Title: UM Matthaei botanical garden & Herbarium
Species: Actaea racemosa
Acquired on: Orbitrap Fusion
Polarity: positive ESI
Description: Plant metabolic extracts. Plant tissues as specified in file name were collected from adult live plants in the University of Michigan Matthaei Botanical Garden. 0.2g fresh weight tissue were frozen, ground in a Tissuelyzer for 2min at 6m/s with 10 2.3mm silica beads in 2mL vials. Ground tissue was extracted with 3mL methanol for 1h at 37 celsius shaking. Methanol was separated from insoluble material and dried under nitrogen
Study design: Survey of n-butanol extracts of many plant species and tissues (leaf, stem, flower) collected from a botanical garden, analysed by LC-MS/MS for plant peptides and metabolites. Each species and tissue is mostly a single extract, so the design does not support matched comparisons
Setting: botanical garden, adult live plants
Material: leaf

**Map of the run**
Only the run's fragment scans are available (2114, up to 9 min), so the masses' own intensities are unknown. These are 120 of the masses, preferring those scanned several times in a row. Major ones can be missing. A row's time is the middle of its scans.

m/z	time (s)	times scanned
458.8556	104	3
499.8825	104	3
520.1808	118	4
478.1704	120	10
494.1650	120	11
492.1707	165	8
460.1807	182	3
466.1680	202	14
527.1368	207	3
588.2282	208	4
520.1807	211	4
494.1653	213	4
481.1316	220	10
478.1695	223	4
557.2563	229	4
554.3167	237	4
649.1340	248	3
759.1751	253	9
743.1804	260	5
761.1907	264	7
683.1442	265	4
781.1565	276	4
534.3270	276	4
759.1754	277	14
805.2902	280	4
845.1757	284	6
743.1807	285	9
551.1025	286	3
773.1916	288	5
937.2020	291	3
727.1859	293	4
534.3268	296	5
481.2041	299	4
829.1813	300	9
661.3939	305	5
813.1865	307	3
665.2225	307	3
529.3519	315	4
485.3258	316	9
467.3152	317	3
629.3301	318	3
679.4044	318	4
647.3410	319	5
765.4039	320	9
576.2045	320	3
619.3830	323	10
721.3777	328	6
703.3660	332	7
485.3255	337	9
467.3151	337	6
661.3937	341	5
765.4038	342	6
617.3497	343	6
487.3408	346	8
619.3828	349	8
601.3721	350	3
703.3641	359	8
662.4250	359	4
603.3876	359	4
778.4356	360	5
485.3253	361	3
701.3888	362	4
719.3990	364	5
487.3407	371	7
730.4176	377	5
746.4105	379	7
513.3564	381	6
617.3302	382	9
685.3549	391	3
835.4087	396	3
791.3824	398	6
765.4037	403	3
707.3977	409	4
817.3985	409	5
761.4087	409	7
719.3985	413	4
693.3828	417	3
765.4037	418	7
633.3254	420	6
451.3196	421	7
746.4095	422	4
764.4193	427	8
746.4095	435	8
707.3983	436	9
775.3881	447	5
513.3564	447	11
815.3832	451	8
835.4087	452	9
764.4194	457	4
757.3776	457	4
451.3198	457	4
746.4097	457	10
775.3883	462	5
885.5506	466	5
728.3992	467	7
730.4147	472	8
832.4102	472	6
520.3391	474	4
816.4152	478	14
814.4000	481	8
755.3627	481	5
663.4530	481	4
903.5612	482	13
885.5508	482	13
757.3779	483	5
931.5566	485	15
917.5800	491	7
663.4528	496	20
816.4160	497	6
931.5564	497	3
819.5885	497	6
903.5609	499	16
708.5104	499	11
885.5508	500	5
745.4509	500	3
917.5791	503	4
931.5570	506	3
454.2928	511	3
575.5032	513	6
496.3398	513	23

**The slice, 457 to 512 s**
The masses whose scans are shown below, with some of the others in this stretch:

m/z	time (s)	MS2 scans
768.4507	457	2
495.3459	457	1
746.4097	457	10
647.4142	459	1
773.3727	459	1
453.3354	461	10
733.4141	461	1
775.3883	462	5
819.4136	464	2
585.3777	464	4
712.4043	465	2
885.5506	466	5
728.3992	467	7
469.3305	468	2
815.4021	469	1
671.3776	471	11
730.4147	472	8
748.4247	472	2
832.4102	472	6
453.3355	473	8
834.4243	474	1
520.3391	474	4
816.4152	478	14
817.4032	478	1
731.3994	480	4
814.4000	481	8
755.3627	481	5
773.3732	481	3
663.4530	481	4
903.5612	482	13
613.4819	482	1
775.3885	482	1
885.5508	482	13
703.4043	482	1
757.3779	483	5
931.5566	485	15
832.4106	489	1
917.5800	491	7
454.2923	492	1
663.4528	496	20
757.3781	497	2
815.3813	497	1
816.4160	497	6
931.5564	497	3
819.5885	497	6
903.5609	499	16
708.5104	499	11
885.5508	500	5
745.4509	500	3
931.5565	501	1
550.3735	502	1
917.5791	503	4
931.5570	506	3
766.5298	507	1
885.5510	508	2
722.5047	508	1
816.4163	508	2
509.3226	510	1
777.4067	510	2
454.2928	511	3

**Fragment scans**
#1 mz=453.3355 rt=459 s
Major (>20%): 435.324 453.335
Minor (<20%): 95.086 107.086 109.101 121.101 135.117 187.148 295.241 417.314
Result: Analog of Elemonic acid (CC(C)=CCCC(C(=O)O)C1CCC2(C)C3=C(CCC12C)C1(C)CCC(=O)C(C)(C)C1CC3); mass difference -2.0157, -H2. So [M+H]+ of C30H44O3. The scaffold is a hypothesis.
Annotated peaks:
- 95.086 C7H11+
- 107.086 C8H11+
- 109.101 C8H13+
- 135.117 C10H15+
- 187.148 C14H19+
- 295.241 C22H31+
- 417.314 C30H41O+
- 435.324 C30H43O2+
- 453.335 C30H45O3+ (precursor)

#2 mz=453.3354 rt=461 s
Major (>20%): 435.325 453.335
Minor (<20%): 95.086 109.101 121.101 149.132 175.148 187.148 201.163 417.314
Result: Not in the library, but it fragments like Elemonic acid (CC(C)=CCCC(C(=O)O)C1CCC2(C)C3=C(CCC12C)C1(C)CCC(=O)C(C)(C)C1CC3) offset by -2.0157 = -H2. Formula C30H44O3, [M+H]+. The formula is firmer than the structure.
Annotated peaks:
- 95.086 C7H11+
- 109.101 C8H13+
- 149.132 C11H17+
- 175.148 C13H19+
- 187.148 C14H19+
- 201.163 C15H21+
- 417.314 C30H41O+
- 435.325 C30H43O2+
- 453.335 C30H45O3+ (precursor)

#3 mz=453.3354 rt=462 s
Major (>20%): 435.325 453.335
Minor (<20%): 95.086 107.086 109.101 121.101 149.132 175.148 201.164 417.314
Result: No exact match. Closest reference: Elemonic acid, CC(C)=CCCC(C(=O)O)C1CCC2(C)C3=C(CCC12C)C1(C)CCC(=O)C(C)(C)C1CC3 ([M+H]+ 455.3520), shifted by -2.0157 (-H2). So [M+H]+ of C30H44O3. The link is tentative.
Annotated peaks:
- 95.086 C7H11+
- 107.086 C8H11+
- 109.101 C8H13+
- 149.132 C11H17+
- 175.148 C13H19+
- 201.164 C15H21+
- 417.314 C30H41O+
- 435.325 C30H43O2+
- 453.335 C30H45O3+ (precursor)

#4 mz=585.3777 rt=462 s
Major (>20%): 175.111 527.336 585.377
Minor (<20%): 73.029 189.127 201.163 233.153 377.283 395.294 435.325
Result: Composition C35H53O7+; not identified further.
Annotated peaks:
- 73.029 C3H5O2+
- 175.111 C12H15O+
- 189.127 C13H17O+
- 201.163 C15H21+
- 233.153 C15H21O2+
- 377.283 C27H37O+
- 395.294 C27H39O2+
- 435.325 C30H43O2+
- 527.336 C32H47O6+
- 585.377 C35H53O7+ (precursor)

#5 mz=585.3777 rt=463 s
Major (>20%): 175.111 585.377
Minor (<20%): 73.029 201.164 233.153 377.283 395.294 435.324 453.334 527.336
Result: Composition C35H53O7+; not identified further.
Annotated peaks:
- 73.029 C3H5O2+
- 175.111 C12H15O+
- 201.164 C15H21+
- 233.153 C15H21O2+
- 377.283 C27H37O+
- 395.294 C27H39O2+
- 435.324 C30H43O2+
- 527.336 C32H47O6+
- 585.377 C35H53O7+ (precursor)

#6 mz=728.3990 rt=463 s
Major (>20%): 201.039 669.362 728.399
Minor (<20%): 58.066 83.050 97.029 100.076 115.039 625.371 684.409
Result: Ion formula probably C40H58NO11+. This ion alone may not settle the call.
Annotated peaks:
- 58.066 C3H8N+
- 83.050 C5H7O+
- 97.029 C5H5O2+
- 100.076 C5H10NO+
- 115.039 C5H7O3+
- 201.039 C8H9O6+
- 625.371 C37H53O8+
- 669.362 C38H53O10+
- 684.409 C39H58NO9+
- 728.399 C40H58NO11+ (precursor)

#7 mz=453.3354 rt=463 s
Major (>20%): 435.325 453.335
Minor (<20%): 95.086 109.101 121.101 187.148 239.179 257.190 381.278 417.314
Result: Composition C30H45O3+; not identified further.
Annotated peaks:
- 95.086 C7H11+
- 109.101 C8H13+
- 187.148 C14H19+
- 239.179 C18H23+
- 257.190 C18H25O+
- 381.278 C26H37O2+
- 417.314 C30H41O+
- 435.325 C30H43O2+
- 453.335 C30H45O3+ (precursor)

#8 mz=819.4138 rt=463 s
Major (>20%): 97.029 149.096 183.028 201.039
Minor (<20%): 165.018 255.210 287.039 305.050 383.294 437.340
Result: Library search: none. No confident formula. Fragments with one fitting formula: 97.029 C5H5O2+.

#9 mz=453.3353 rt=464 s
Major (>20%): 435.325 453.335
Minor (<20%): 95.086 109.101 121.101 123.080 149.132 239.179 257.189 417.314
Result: Composition C30H45O3+; not identified further.
Annotated peaks:
- 95.086 C7H11+
- 109.101 C8H13+
- 123.080 C8H11O+
- 149.132 C11H17+
- 239.179 C18H23+
- 257.189 C18H25O+
- 417.314 C30H41O+
- 435.325 C30H43O2+
- 453.335 C30H45O3+ (precursor)

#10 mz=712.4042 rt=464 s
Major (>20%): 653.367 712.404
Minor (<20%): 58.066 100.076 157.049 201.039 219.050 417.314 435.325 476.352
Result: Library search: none. Ranked ion formulas (unconfirmed): C40H58NO10+, score 0.28; C33H63NO13P+, score 0.18. Fragments with one fitting formula: 100.076 C5H10NO+, 58.066 C3H8N+.

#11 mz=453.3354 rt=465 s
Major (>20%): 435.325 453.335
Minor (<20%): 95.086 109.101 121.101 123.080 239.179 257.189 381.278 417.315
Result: Composition C30H45O3+; not identified further.
Annotated peaks:
- 95.086 C7H11+
- 109.101 C8H13+
- 123.080 C8H11O+
- 239.179 C18H23+
- 257.189 C18H25O+
- 381.278 C26H37O2+
- 417.315 C30H41O+
- 435.325 C30H43O2+
- 453.335 C30H45O3+ (precursor)

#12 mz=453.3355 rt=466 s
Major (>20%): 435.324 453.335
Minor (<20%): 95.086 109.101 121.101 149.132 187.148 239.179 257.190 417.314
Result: Composition C30H45O3+; not identified further.
Annotated peaks:
- 95.086 C7H11+
- 109.101 C8H13+
- 149.132 C11H17+
- 187.148 C14H19+
- 239.179 C18H23+
- 257.190 C18H25O+
- 417.314 C30H41O+
- 435.324 C30H43O2+
- 453.335 C30H45O3+ (precursor)

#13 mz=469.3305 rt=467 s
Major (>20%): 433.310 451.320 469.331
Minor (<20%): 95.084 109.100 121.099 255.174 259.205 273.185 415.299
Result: Composition C30H45O4+; not identified further.
Annotated peaks:
- 255.174 C18H23O+
- 259.205 C18H27O+
- 273.185 C18H25O2+
- 415.299 C30H39O+
- 433.310 C30H41O2+
- 451.320 C30H43O3+
- 469.331 C30H45O4+ (precursor)

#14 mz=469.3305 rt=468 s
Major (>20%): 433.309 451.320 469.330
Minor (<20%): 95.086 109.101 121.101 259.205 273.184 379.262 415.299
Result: Composition C30H45O4+; not identified further. Likely class: Steroids and steroid derivatives.
Annotated peaks:
- 95.086 C7H11+
- 109.101 C8H13+
- 259.205 C18H27O+
- 273.184 C18H25O2+
- 379.262 C26H35O2+
- 415.299 C30H39O+
- 433.309 C30H41O2+
- 451.320 C30H43O3+
- 469.330 C30H45O4+ (precursor)

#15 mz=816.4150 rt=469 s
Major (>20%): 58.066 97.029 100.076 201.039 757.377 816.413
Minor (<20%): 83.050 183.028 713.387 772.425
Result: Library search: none. No confident formula. Precursor loses CO2 to 772.425. Fragments with one fitting formula: 100.076 C5H10NO+, 97.029 C5H5O2+, 83.050 C5H7O+, 58.066 C3H8N+.

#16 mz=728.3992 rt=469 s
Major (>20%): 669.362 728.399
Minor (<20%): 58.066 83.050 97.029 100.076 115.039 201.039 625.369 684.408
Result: Ion formula probably C40H58NO11+. This ion alone may not settle the call.
Annotated peaks:
- 58.066 C3H8N+
- 83.050 C5H7O+
- 97.029 C5H5O2+
- 100.076 C5H10NO+
- 115.039 C5H7O3+
- 201.039 C8H9O6+
- 669.362 C38H53O10+
- 684.408 C39H58NO9+
- 728.399 C40H58NO11+ (precursor)

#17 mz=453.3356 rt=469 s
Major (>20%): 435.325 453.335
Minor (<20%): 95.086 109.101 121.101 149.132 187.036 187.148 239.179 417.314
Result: Composition C30H45O3+; not identified further.
Annotated peaks:
- 95.086 C7H11+
- 109.101 C8H13+
- 149.132 C11H17+
- 187.148 C14H19+
- 239.179 C18H23+
- 417.314 C30H41O+
- 435.325 C30H43O2+
- 453.335 C30H45O3+ (precursor)

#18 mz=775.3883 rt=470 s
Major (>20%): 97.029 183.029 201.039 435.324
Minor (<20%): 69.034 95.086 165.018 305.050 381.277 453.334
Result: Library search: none. No confident formula. Fragments with one fitting formula: 97.029 C5H5O2+, 95.086 C7H11+, 69.034 C4H5O+.

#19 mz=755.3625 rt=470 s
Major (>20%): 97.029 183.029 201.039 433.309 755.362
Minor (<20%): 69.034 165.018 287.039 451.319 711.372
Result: Ion formula probably C39H56NaO13+. This ion alone may not settle the call.
Annotated peaks:
- 69.034 C4H5O+
- 97.029 C5H5O2+
- 165.018 C8H5O4+
- 183.029 C8H7O5+
- 201.039 C8H9O6+
- 287.039 C11H11O9+
- 711.372 C38H56NaO11+
- 755.362 C39H56NaO13+ (precursor)

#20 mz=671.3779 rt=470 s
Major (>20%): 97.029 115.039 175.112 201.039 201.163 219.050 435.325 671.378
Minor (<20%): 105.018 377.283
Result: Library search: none. Ranked ion formulas (unconfirmed): C38H55O10+, score 0.59; C31H60O13P+, score 0.13. The first would be C38H54O10 as [M+H]+. Under C38H55O10+: assigned product ions: 435.325 C30H43O2+, 377.283 C27H37O+, 219.050 C8H11O7+, 201.163 C15H21+, 201.039 C8H9O6+, 175.112 C12H15O+, 115.039 C5H7O3+, 105.018 C3H5O4+, 97.029 C5H5O2+.

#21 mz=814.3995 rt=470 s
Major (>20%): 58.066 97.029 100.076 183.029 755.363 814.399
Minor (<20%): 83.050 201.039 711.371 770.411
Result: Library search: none. No confident formula. Precursor loses CO2 to 770.411. Fragments with one fitting formula: 100.076 C5H10NO+, 97.029 C5H5O2+, 83.050 C5H7O+, 58.066 C3H8N+.

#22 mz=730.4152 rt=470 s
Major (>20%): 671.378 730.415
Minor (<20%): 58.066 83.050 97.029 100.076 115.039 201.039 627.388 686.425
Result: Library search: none. Ranked ion formulas (unconfirmed): C40H60NO11+, score 0.47. Precursor loses CO2 to 686.425. Fragments with one fitting formula: 115.039 C5H7O3+, 100.076 C5H10NO+, 97.029 C5H5O2+, 83.050 C5H7O+, 58.066 C3H8N+.

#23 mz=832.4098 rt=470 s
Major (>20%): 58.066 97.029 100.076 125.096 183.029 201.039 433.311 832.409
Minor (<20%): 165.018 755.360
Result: Ion formula probably C43H62NO15+.
Annotated peaks:
- 58.066 C3H8N+
- 97.029 C5H5O2+
- 100.076 C5H10NO+
- 125.096 C8H13O+
- 165.018 C8H5O4+
- 183.029 C8H7O5+
- 201.039 C8H9O6+
- 433.311 C30H41O2+
- 832.409 C43H62NO15+ (precursor)

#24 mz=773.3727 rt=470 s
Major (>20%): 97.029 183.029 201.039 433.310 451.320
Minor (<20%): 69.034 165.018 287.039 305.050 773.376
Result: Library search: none. No confident formula. Fragments with one fitting formula: 97.029 C5H5O2+, 69.034 C4H5O+.

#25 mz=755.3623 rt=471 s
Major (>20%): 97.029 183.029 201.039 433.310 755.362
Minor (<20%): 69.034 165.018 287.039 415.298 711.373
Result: Ion formula probably C39H56NaO13+. This ion alone may not settle the call.
Annotated peaks:
- 69.034 C4H5O+
- 97.029 C5H5O2+
- 165.018 C8H5O4+
- 183.029 C8H7O5+
- 201.039 C8H9O6+
- 711.373 C38H56NaO11+
- 755.362 C39H56NaO13+ (precursor)

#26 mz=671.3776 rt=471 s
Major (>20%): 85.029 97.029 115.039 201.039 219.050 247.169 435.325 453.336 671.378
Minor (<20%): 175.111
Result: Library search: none. Ranked ion formulas (unconfirmed): C38H55O10+, score 0.53; C31H60O13P+, score 0.21. The first would be C38H54O10 as [M+H]+. Under C38H55O10+: assigned product ions: 453.336 C30H45O3+, 435.325 C30H43O2+, 247.169 C16H23O2+, 219.050 C8H11O7+, 201.039 C8H9O6+, 175.111 C12H15O+, 115.039 C5H7O3+, 97.029 C5H5O2+, 85.029 C4H5O2+.

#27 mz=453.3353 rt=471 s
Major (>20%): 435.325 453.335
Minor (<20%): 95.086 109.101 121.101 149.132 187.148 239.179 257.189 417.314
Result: Composition C30H45O3+; not identified further.
Annotated peaks:
- 95.086 C7H11+
- 109.101 C8H13+
- 149.132 C11H17+
- 187.148 C14H19+
- 239.179 C18H23+
- 257.189 C18H25O+
- 417.314 C30H41O+
- 435.325 C30H43O2+
- 453.335 C30H45O3+ (precursor)

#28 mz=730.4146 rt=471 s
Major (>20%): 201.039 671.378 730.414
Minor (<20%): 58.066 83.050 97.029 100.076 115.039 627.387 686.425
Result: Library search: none. Ranked ion formulas (unconfirmed): C40H60NO11+, score 0.27; C33H65NO14P+, score 0.21. Precursor loses CO2 to 686.425. Fragments with one fitting formula: 115.039 C5H7O3+, 100.076 C5H10NO+, 97.029 C5H5O2+, 83.050 C5H7O+, 58.066 C3H8N+.

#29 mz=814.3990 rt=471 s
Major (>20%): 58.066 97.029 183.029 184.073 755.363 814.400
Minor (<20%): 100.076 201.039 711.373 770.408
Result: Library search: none. No confident formula. Precursor loses CO2 to 770.408. Fragments with one fitting formula: 100.076 C5H10NO+, 97.029 C5H5O2+, 58.066 C3H8N+.

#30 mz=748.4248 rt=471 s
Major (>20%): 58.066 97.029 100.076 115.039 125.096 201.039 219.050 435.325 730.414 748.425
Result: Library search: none. Ranked ion formulas (unconfirmed): C33H67NO15P+, score 0.69; C40H62NO12+, score 0.21. Under C33H67NO15P+: fragments: 730.414 C33H65NO14P+, 435.325 C23H48O5P+, 219.050 C8H11O7+, 201.039 C8H9O6+, 125.096 C8H13O+, 115.039 C5H7O3+, 100.076 C5H10NO+, 97.029 C5H5O2+, 58.066 C3H8N+. Precursor loses H2O to 730.414.

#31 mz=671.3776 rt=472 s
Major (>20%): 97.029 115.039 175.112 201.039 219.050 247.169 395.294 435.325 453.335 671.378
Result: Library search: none. Ranked ion formulas (unconfirmed): C38H55O10+, score 0.52; C31H60O13P+, score 0.24. The first would be C38H54O10 as [M+H]+. Under C38H55O10+: peaks explained: 453.335 C30H45O3+, 435.325 C30H43O2+, 395.294 C27H39O2+, 247.169 C16H23O2+, 219.050 C8H11O7+, 201.039 C8H9O6+, 175.112 C12H15O+, 115.039 C5H7O3+, 97.029 C5H5O2+.

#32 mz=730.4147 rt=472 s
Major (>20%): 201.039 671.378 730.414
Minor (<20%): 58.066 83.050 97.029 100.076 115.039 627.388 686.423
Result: Ion formula probably C38H61NNaO11+. This ion alone may not settle the call.
Annotated peaks:
- 58.066 C3H8N+
- 83.050 C5H7O+
- 97.029 C5H5O2+
- 100.076 C5H10NO+
- 115.039 C5H7O3+
- 201.039 C8H9O6+
- 686.423 C37H61NNaO9+
- 730.414 C38H61NNaO11+ (precursor)

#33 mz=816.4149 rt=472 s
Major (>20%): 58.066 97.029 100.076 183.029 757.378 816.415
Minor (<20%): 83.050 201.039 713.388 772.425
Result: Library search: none. No confident formula. Precursor loses CO2 to 772.425. Fragments with one fitting formula: 100.076 C5H10NO+, 97.029 C5H5O2+, 83.050 C5H7O+, 58.066 C3H8N+.

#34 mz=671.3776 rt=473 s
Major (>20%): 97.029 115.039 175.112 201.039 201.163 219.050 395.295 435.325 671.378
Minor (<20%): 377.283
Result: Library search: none. Ranked ion formulas (unconfirmed): C38H55O10+, score 0.52. The first would be C38H54O10 as [M+H]+. Under C38H55O10+: assigned ions: 435.325 C30H43O2+, 395.295 C27H39O2+, 377.283 C27H37O+, 219.050 C8H11O7+, 201.163 C15H21+, 201.039 C8H9O6+, 175.112 C12H15O+, 115.039 C5H7O3+, 97.029 C5H5O2+.

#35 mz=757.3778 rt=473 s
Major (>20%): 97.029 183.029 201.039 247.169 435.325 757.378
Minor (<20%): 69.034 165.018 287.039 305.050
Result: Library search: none. Ranked ion formulas (unconfirmed): C41H57O13+, score 0.59; C34H62O16P+, score 0.27. The first would be C41H56O13 as [M+H]+. Under C41H57O13+: fragment formulas: 435.325 C30H43O2+, 305.050 C11H13O10+, 287.039 C11H11O9+, 247.169 C16H23O2+, 201.039 C8H9O6+, 183.029 C8H7O5+, 165.018 C8H5O4+, 97.029 C5H5O2+, 69.034 C4H5O+.

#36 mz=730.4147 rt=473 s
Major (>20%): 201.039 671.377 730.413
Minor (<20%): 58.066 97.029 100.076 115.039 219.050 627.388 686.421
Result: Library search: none. Ranked ion formulas (unconfirmed): C38H61NNaO11+, score 0.25. Fragments with one fitting formula: 115.039 C5H7O3+, 100.076 C5H10NO+, 97.029 C5H5O2+, 58.066 C3H8N+.

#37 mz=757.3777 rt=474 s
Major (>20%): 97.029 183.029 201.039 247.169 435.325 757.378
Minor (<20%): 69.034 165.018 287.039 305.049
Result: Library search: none. Ranked ion formulas (unconfirmed): C41H57O13+, score 0.59; C34H62O16P+, score 0.30. The first would be C41H56O13 as [M+H]+. Under C41H57O13+: assigned ions: 435.325 C30H43O2+, 305.049 C11H13O10+, 287.039 C11H11O9+, 247.169 C16H23O2+, 201.039 C8H9O6+, 183.029 C8H7O5+, 165.018 C8H5O4+, 97.029 C5H5O2+, 69.034 C4H5O+.

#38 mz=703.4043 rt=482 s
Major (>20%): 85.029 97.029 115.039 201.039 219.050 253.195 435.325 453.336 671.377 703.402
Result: Likely formula C39H58O11 ([M+H]+, ion C39H59O11+).
Annotated peaks:
- 85.029 C4H5O2+
- 97.029 C5H5O2+
- 115.039 C5H7O3+
- 201.039 C8H9O6+
- 219.050 C8H11O7+
- 253.195 C19H25+
- 435.325 C30H43O2+
- 453.336 C30H45O3+
- 671.377 C38H55O10+
- 703.402 C39H59O11+ (precursor)

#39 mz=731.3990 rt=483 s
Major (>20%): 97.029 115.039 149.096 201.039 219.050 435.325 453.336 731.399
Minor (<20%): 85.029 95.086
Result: Ion formula probably C40H59O12+.
Annotated peaks:
- 85.029 C4H5O2+
- 95.086 C7H11+
- 97.029 C5H5O2+
- 115.039 C5H7O3+
- 149.096 C10H13O+
- 201.039 C8H9O6+
- 219.050 C8H11O7+
- 435.325 C30H43O2+
- 453.336 C30H45O3+
- 731.399 C40H59O12+ (precursor)

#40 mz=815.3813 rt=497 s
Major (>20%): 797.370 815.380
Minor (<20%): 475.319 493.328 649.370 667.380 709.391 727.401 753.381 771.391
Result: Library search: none. No confident formula. Precursor loses H2O to 797.370, CO2 to 771.391.

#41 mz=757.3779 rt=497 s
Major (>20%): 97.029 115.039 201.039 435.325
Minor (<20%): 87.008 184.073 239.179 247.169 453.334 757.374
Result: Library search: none. Ranked ion formulas (unconfirmed): C41H57O13+, score 0.61; C34H62O16P+, score 0.23. The first would be C41H56O13 as [M+H]+. Under C41H57O13+: fragment formulas: 435.325 C30H43O2+, 247.169 C16H23O2+, 239.179 C18H23+, 201.039 C8H9O6+, 115.039 C5H7O3+, 97.029 C5H5O2+, 87.008 C3H3O3+.

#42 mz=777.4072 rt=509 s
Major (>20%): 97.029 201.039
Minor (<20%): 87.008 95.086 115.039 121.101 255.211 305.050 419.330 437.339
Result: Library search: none. No confident formula. Fragments with one fitting formula: 115.039 C5H7O3+, 97.029 C5H5O2+, 95.086 C7H11+, 87.008 C3H3O3+.

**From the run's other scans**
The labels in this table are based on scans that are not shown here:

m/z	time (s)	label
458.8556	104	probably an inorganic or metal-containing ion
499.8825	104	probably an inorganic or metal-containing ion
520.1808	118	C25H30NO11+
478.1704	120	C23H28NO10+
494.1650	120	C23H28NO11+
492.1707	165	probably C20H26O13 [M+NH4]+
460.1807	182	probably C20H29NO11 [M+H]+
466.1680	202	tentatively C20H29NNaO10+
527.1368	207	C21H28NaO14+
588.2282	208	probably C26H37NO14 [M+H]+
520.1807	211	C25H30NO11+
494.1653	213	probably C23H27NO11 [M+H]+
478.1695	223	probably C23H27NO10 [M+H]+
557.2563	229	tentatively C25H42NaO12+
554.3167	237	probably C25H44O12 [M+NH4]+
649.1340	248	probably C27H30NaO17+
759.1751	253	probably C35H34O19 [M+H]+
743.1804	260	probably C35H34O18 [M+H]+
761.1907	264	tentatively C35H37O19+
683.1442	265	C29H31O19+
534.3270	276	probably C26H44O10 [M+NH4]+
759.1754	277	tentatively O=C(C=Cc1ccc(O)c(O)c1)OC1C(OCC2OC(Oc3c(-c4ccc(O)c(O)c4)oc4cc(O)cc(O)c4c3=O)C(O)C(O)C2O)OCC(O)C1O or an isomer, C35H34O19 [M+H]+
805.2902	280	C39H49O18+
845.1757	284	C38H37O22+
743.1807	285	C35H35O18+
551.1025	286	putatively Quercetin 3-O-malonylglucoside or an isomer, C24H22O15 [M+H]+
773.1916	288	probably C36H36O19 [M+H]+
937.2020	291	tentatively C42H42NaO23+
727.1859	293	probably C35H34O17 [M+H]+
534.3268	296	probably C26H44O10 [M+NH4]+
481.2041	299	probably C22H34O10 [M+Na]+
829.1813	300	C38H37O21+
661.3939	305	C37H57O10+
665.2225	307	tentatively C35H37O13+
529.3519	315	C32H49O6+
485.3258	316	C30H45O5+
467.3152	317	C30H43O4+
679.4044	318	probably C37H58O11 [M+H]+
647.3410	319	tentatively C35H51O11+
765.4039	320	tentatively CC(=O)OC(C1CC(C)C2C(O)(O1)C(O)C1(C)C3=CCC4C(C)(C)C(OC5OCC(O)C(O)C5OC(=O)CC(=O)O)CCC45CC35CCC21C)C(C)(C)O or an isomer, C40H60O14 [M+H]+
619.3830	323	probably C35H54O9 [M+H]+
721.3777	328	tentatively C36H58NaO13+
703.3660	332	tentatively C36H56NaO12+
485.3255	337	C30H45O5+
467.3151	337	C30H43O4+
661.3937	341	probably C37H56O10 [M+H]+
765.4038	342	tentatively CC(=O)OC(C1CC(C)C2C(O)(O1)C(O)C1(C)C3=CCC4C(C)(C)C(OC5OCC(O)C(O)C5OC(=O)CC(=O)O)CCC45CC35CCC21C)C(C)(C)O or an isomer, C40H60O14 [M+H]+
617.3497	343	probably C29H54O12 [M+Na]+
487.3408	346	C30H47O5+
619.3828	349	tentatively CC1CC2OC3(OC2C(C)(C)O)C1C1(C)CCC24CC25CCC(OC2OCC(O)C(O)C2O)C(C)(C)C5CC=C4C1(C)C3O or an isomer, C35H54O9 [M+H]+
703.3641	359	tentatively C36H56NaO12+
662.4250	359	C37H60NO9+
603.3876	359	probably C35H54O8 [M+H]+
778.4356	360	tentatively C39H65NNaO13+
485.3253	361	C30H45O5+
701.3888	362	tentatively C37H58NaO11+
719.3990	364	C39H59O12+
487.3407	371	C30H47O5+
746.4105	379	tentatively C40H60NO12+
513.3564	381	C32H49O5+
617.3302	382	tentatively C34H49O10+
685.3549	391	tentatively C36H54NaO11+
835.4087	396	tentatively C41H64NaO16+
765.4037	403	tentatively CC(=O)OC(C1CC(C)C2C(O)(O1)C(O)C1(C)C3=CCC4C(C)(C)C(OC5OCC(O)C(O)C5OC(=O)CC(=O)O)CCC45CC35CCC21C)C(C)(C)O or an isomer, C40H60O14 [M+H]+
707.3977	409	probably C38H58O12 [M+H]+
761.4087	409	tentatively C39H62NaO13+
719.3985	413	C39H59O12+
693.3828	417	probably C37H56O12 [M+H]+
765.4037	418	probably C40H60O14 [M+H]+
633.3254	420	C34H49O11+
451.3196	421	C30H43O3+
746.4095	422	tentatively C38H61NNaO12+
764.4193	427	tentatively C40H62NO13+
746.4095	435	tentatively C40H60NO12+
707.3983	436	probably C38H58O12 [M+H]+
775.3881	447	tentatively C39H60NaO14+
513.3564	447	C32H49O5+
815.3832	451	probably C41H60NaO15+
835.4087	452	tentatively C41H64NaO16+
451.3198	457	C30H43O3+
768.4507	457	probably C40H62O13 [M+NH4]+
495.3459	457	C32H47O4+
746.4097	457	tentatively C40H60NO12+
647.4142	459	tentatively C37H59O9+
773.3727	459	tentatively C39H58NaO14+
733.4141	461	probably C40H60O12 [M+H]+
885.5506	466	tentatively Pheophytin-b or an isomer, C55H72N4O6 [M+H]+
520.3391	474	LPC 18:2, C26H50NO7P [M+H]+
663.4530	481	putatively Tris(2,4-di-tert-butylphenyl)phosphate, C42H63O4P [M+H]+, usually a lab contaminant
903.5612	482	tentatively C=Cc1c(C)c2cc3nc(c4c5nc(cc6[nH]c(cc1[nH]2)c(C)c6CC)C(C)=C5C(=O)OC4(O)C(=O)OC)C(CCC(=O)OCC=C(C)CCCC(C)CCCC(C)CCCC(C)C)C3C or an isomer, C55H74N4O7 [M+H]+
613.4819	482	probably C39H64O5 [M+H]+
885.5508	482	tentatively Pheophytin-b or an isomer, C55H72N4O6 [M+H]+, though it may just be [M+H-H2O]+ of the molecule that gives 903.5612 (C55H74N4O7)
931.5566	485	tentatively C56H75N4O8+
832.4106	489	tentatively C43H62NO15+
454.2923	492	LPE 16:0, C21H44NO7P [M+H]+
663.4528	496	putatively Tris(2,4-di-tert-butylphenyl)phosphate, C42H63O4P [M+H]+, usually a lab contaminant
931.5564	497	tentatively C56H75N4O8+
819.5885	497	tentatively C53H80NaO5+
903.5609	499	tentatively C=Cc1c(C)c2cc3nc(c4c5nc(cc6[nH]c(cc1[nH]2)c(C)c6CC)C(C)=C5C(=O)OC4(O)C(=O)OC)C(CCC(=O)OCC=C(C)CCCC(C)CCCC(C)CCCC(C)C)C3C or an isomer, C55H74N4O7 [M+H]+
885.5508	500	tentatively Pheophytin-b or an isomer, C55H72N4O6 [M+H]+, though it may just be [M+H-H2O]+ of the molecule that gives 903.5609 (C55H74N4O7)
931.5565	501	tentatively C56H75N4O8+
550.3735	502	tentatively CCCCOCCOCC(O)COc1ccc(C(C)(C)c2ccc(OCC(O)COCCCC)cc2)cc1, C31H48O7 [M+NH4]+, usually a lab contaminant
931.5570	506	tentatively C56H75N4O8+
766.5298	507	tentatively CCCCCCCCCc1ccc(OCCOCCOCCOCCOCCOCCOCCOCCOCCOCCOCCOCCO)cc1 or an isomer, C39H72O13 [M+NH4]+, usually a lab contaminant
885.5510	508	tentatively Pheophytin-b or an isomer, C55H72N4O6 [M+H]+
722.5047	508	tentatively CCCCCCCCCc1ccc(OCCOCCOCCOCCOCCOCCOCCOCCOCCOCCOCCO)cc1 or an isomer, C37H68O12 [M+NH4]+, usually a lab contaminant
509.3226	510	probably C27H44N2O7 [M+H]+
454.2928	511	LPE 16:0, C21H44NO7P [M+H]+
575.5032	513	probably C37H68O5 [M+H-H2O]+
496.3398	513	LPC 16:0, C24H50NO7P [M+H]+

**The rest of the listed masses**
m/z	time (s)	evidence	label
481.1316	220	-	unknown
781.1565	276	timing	probably [M+Na]+ of the molecule that gives 759.1754 (C35H34O19)
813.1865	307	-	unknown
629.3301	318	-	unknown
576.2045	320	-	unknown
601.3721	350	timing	probably [M+H-H2O]+ of the molecule that gives 619.3828 (C35H54O9)
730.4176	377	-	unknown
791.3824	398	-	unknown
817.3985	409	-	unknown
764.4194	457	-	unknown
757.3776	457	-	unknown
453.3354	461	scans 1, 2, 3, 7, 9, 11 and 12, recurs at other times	probably C30H44O3 [M+H]+ (perhaps background, or a peak's tail)
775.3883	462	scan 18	unknown
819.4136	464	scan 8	unknown
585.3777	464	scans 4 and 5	C35H53O7+
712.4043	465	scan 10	unknown
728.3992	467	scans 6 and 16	tentatively C40H58NO11+
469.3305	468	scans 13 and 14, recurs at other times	C30H45O4+ (perhaps background, or a peak's tail)
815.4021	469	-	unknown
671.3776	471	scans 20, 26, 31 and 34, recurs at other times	unknown (perhaps background, or a peak's tail)
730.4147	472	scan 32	tentatively C38H61NNaO11+
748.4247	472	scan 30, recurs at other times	unknown (perhaps background, or a peak's tail)
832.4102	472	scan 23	tentatively C43H62NO15+
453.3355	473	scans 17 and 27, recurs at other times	C30H45O3+ (perhaps background, or a peak's tail)
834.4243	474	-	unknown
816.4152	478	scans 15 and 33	unknown
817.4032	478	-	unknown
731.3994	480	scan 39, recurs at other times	tentatively C40H59O12+ (perhaps background, or a peak's tail)
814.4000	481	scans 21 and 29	unknown
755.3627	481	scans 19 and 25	tentatively C39H56NaO13+
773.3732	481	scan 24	unknown
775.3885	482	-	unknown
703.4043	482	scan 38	probably C39H58O11 [M+H]+
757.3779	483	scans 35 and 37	unknown
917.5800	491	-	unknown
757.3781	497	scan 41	unknown
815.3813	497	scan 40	unknown
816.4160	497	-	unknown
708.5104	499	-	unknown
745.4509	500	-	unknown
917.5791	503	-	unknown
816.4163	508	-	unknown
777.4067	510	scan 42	unknown

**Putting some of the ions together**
- At 277 s, 2 masses probably come from one molecule, tentatively O=C(C=Cc1ccc(O)c(O)c1)OC1C(OCC2OC(Oc3c(-c4ccc(O)c(O)c4)oc4cc(O)cc(O)c4c3=O)C(O)C(O)C2O)OCC(O)C1O or an isomer (C35H34O19): 759.1754 [M+H]+ and 781.1565 [M+Na]+.
- At 349 s, 2 masses probably come from one molecule, tentatively CC1CC2OC3(OC2C(C)(C)O)C1C1(C)CCC24CC25CCC(OC2OCC(O)C(O)C2O)C(C)(C)C5CC=C4C1(C)C3O or an isomer (C35H54O9): 619.3828 [M+H]+ and 601.3721 [M+H-H2O]+.